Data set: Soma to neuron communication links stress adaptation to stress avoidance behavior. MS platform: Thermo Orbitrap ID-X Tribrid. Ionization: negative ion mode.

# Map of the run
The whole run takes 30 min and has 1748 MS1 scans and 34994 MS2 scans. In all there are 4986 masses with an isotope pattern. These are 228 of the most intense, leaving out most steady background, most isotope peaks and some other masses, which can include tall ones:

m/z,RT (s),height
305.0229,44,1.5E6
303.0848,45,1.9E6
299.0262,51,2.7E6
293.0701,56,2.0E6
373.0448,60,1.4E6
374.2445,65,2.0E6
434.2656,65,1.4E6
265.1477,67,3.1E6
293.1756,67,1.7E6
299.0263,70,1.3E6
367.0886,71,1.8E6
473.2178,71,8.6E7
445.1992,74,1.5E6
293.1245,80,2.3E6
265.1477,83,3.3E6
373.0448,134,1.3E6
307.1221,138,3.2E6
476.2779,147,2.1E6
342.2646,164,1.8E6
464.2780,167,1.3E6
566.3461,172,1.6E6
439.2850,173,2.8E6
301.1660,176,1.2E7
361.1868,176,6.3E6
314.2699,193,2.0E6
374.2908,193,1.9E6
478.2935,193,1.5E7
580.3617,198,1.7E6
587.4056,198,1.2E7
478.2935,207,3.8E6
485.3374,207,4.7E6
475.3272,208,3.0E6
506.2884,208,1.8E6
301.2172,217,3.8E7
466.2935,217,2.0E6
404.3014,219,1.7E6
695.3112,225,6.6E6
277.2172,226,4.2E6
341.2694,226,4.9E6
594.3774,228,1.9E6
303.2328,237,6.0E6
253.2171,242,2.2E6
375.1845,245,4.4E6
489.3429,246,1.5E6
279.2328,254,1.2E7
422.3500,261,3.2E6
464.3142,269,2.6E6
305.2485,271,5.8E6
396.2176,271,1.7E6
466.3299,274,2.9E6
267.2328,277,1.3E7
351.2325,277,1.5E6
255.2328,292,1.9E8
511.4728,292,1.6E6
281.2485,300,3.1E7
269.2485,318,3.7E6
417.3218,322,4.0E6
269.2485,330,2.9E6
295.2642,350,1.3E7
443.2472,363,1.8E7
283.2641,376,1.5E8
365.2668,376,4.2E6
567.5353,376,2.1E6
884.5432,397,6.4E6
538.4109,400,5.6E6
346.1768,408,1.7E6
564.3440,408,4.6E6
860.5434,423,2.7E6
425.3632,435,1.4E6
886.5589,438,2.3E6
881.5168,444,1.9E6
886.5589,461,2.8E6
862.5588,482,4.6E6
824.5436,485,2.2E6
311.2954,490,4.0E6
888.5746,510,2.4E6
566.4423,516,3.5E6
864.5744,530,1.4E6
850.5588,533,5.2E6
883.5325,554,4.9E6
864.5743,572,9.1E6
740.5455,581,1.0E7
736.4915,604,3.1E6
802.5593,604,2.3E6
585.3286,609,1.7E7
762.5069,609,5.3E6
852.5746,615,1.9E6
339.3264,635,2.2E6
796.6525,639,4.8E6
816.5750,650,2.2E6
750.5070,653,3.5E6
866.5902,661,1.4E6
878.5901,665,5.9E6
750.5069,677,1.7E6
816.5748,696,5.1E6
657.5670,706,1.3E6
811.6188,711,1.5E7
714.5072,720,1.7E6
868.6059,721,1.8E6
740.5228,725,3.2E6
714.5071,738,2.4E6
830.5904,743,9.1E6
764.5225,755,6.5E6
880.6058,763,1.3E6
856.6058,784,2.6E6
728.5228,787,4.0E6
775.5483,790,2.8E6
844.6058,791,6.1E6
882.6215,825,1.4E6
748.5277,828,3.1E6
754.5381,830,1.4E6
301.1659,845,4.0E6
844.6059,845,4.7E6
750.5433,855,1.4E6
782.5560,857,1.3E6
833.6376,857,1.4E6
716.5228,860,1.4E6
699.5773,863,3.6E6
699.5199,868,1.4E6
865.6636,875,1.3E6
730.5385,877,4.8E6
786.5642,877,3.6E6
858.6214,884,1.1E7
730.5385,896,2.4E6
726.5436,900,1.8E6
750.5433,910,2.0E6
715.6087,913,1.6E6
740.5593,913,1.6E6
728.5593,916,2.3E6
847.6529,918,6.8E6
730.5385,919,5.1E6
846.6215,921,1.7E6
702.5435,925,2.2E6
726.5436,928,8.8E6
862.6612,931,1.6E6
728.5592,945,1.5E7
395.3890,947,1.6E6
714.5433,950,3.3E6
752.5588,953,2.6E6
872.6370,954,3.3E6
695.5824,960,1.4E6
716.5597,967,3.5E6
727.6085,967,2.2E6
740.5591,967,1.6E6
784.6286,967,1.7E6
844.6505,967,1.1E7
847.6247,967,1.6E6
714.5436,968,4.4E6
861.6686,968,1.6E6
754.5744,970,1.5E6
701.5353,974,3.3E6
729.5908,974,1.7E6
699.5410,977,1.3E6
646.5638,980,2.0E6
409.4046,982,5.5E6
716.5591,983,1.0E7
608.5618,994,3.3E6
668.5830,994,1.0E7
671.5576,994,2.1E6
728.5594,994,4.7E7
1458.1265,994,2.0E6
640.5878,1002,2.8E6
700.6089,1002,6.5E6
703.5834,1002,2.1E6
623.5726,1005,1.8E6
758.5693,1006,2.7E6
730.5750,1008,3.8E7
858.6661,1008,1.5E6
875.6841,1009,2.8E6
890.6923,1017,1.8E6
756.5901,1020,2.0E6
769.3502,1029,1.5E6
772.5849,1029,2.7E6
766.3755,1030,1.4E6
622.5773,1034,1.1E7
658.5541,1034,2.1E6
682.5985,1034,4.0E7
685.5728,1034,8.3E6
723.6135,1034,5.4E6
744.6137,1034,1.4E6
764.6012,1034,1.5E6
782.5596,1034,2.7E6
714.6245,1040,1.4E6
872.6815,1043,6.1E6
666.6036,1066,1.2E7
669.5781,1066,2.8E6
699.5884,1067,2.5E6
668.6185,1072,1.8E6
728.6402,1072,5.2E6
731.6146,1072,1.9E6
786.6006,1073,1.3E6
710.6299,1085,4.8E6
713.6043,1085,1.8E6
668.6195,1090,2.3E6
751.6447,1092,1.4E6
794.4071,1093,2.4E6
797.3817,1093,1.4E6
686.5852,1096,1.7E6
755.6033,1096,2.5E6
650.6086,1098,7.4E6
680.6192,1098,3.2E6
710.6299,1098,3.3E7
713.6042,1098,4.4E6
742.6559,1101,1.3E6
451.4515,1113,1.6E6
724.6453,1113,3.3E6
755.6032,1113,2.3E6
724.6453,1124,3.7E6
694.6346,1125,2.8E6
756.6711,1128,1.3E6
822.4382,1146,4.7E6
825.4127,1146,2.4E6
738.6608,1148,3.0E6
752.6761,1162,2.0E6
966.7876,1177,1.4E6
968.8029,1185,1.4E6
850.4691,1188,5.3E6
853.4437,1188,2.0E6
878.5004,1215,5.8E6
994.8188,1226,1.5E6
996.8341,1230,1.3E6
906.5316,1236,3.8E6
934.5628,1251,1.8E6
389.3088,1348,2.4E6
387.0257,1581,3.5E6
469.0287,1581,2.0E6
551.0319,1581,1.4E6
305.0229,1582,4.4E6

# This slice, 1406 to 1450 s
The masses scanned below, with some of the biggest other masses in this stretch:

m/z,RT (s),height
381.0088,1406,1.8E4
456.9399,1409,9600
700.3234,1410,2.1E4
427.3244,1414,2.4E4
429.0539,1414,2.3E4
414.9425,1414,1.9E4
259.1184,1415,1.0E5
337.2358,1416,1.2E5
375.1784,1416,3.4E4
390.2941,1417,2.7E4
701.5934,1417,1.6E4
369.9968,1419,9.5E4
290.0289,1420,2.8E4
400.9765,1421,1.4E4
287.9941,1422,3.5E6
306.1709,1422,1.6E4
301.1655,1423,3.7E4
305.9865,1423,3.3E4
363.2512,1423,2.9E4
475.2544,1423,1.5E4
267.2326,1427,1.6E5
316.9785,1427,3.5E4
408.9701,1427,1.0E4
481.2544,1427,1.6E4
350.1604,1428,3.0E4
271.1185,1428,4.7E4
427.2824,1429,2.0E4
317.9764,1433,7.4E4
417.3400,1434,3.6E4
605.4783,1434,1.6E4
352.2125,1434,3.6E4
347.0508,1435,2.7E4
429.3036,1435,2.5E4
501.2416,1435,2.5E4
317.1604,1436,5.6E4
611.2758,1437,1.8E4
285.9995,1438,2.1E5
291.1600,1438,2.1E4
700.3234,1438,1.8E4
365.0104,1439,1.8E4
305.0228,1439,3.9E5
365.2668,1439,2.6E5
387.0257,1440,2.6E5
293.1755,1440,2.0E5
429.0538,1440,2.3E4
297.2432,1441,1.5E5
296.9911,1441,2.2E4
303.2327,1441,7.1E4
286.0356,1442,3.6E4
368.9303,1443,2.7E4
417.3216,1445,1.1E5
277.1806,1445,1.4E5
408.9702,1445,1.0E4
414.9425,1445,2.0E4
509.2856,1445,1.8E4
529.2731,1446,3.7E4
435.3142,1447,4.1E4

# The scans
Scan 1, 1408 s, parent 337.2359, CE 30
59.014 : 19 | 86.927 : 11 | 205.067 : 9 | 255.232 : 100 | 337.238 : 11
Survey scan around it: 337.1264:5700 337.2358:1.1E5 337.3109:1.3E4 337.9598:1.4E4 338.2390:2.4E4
Best ion formula, uncertain: C18H34NaO4-. This ion alone may not settle the call. Confidence 0.83.

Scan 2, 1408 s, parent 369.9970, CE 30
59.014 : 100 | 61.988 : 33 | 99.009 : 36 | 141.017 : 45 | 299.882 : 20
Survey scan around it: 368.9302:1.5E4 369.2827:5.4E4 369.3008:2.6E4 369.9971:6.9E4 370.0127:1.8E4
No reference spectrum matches. Formula: undetermined. The spectrum may be mixed.

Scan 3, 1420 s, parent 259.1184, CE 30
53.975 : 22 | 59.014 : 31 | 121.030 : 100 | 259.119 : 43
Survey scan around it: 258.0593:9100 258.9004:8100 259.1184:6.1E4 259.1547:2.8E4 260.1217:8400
Composition C12H19O6-; not identified further. Confidence 0.93.

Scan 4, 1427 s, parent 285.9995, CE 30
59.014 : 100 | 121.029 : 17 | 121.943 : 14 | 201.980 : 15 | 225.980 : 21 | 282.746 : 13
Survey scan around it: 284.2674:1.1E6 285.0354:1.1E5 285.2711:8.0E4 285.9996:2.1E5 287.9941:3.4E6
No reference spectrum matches. Formula: undetermined. Losses from the precursor: C2H4O2 to 225.980.

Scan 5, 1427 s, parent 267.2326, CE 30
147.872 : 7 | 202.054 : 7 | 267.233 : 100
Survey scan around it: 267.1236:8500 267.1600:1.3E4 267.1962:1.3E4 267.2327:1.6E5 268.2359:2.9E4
Best ion formula, uncertain: C17H31O2-. This scan alone may not settle the call.

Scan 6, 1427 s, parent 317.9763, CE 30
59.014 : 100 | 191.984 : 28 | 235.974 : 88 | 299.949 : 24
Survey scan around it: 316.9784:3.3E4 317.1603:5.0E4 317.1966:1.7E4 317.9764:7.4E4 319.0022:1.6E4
Reads as salt cluster ion (C6H11NO8PNaK-). This scan alone may not settle the call. Confidence 0.93.

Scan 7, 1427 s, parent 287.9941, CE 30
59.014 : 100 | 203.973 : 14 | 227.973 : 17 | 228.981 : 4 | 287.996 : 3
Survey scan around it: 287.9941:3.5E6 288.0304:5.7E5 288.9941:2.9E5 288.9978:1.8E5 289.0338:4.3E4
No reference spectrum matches. Ranked ion formulas (unconfirmed): C8H8N3O5P2-, score 0.70; C6H11NO8PS-, score 0.16. Top candidate: [M-H]- of C8H9N3O5P2. Losses from the precursor: C2H4O2 to 227.973.

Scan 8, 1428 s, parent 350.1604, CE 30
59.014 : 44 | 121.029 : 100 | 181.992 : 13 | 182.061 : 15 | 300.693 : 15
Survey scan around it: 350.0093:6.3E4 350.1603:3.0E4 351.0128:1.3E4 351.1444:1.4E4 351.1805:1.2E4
Composition C18H24NO6-; not identified further. Confidence 0.94.

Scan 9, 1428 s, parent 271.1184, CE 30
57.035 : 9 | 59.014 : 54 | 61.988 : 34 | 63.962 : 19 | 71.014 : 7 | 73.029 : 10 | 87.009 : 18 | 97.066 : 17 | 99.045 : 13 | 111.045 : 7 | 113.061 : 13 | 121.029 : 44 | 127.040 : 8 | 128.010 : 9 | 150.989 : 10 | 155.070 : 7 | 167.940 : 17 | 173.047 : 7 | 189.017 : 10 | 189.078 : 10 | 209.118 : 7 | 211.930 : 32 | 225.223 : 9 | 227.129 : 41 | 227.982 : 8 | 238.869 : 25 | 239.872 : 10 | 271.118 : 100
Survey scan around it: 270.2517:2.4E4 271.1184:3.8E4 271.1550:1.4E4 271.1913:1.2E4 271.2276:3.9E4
Best ion formula, uncertain: C13H19O6-. The call may need more than this one scan. Confidence 0.83. The spectrum may be mixed.

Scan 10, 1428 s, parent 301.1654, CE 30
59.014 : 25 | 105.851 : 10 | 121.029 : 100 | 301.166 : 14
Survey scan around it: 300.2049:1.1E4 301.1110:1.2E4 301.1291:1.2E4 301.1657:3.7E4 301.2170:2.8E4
Best ion formula, uncertain: C15H25O6-. Confidence 0.70. The spectrum may be mixed.

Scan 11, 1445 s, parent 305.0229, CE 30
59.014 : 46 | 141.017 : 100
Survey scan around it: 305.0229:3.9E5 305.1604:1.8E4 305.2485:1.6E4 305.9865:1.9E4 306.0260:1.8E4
Reads as salt cluster ion (C8H12O8Na3-). Confidence 0.97.

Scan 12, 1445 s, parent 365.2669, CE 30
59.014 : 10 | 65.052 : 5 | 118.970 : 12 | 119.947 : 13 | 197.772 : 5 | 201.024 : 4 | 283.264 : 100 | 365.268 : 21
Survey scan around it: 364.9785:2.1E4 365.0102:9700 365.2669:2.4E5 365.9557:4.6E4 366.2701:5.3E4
Best ion formula, uncertain: C20H38NaO4-. This ion alone may not settle the call. Confidence 0.82.

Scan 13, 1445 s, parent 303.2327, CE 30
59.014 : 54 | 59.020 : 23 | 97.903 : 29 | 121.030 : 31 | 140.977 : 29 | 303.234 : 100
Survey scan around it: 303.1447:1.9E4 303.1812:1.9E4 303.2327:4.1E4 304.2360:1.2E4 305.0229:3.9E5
Best ion formula, uncertain: C20H31O2-. Confidence 0.89. The spectrum may be mixed.

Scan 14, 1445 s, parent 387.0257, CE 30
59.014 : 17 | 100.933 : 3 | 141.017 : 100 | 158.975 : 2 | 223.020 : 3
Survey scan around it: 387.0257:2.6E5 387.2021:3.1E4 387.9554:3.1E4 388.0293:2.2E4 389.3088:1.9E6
Reads as salt cluster ion (C10H15O10Na4-). Confidence 0.86.

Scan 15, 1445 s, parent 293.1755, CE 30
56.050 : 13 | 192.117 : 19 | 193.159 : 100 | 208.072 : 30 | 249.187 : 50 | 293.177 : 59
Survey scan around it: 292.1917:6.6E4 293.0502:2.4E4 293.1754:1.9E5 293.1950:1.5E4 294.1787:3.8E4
Likely formula C17H26O4 ([M-H]-, ion C17H25O4-). Confidence 0.81.
Chance of each structure for C17H26O4 [M-H]-: CC(C(=O)O)C(=O)OC1(C(C)C)C2CC3CC(C2)CC1C3, p=9% | CC(C(=O)O)C(=O)OC1(C(C)C)CC2CC1C1CCCC21, p=5% | something else, p=86%

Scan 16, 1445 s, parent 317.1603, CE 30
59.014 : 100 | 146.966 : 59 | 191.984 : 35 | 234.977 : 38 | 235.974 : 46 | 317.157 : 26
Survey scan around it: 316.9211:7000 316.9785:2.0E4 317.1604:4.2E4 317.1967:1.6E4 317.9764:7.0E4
Best ion formula, uncertain: C15H25O7-. This scan alone may not settle the call. Much of the strong signal is not assigned to this ion. The spectrum may be mixed.

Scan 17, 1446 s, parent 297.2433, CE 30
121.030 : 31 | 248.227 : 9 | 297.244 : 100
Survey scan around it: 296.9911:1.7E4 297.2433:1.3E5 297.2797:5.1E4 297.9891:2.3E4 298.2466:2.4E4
Composition C18H33O3-; not identified further. This scan alone may not settle the call. The spectrum may be mixed.

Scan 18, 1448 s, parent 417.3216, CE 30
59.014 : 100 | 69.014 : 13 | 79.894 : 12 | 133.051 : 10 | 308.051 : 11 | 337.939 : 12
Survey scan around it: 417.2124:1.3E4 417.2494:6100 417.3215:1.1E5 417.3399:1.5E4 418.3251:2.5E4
A weak lead: MG 20:0;O2, C23H46O6, [M-H]-. Confidence 0.55.

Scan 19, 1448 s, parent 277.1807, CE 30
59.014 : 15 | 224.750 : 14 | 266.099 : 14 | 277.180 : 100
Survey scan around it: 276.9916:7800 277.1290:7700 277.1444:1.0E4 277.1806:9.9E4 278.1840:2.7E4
Best ion formula, uncertain: C17H25O3-.

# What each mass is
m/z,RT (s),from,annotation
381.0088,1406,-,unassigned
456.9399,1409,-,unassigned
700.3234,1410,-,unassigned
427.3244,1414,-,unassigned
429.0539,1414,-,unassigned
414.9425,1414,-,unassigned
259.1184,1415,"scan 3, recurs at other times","C12H19O6- (perhaps background, or a peak's tail)"
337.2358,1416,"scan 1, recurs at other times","tentatively C18H34NaO4- (perhaps background, or a peak's tail)"
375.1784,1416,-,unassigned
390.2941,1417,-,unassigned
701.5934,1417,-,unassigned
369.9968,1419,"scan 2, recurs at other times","unassigned (perhaps background, or a peak's tail)"
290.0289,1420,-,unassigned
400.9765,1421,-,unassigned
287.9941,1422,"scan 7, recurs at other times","unassigned (perhaps background, or a peak's tail)"
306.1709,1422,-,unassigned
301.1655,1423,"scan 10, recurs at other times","tentatively C15H25O6- (the spectrum may be mixed) (perhaps background, or a peak's tail)"
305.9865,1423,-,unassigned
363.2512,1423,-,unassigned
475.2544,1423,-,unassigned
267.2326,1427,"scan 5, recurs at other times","tentatively C17H31O2- (perhaps background, or a peak's tail)"
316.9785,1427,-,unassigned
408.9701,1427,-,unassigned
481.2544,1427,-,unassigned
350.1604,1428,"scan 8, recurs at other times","C18H24NO6- (perhaps background, or a peak's tail)"
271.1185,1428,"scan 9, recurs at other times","tentatively C13H19O6- (the spectrum may be mixed) (perhaps background, or a peak's tail)"
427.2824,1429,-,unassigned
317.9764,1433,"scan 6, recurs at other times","probably a salt cluster ion (perhaps background, or a peak's tail)"
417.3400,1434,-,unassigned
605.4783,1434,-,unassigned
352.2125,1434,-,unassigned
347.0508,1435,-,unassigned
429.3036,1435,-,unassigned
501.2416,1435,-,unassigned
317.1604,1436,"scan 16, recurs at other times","tentatively C15H25O7- (the spectrum may be mixed) (perhaps background, or a peak's tail)"
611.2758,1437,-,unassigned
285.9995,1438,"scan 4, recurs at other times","unassigned (perhaps background, or a peak's tail)"
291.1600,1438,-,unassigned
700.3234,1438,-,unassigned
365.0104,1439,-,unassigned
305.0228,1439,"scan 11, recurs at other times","probably a salt cluster ion (perhaps background, or a peak's tail)"
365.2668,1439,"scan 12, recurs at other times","tentatively C20H38NaO4- (perhaps background, or a peak's tail)"
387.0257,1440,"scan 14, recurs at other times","probably a salt cluster ion (perhaps background, or a peak's tail)"
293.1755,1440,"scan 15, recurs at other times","probably C17H26O4 [M-H]- (perhaps background, or a peak's tail)"
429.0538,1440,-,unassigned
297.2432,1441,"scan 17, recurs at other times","probably C18H33O3- (the spectrum may be mixed) (perhaps background, or a peak's tail)"
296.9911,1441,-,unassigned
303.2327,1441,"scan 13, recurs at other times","tentatively C20H31O2- (the spectrum may be mixed) (perhaps background, or a peak's tail)"
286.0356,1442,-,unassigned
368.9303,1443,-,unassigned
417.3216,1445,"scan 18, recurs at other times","tentatively MG 20:0;O2, C23H46O6 [M-H]- (perhaps background, or a peak's tail)"
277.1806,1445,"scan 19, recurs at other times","tentatively C17H25O3- (perhaps background, or a peak's tail)"
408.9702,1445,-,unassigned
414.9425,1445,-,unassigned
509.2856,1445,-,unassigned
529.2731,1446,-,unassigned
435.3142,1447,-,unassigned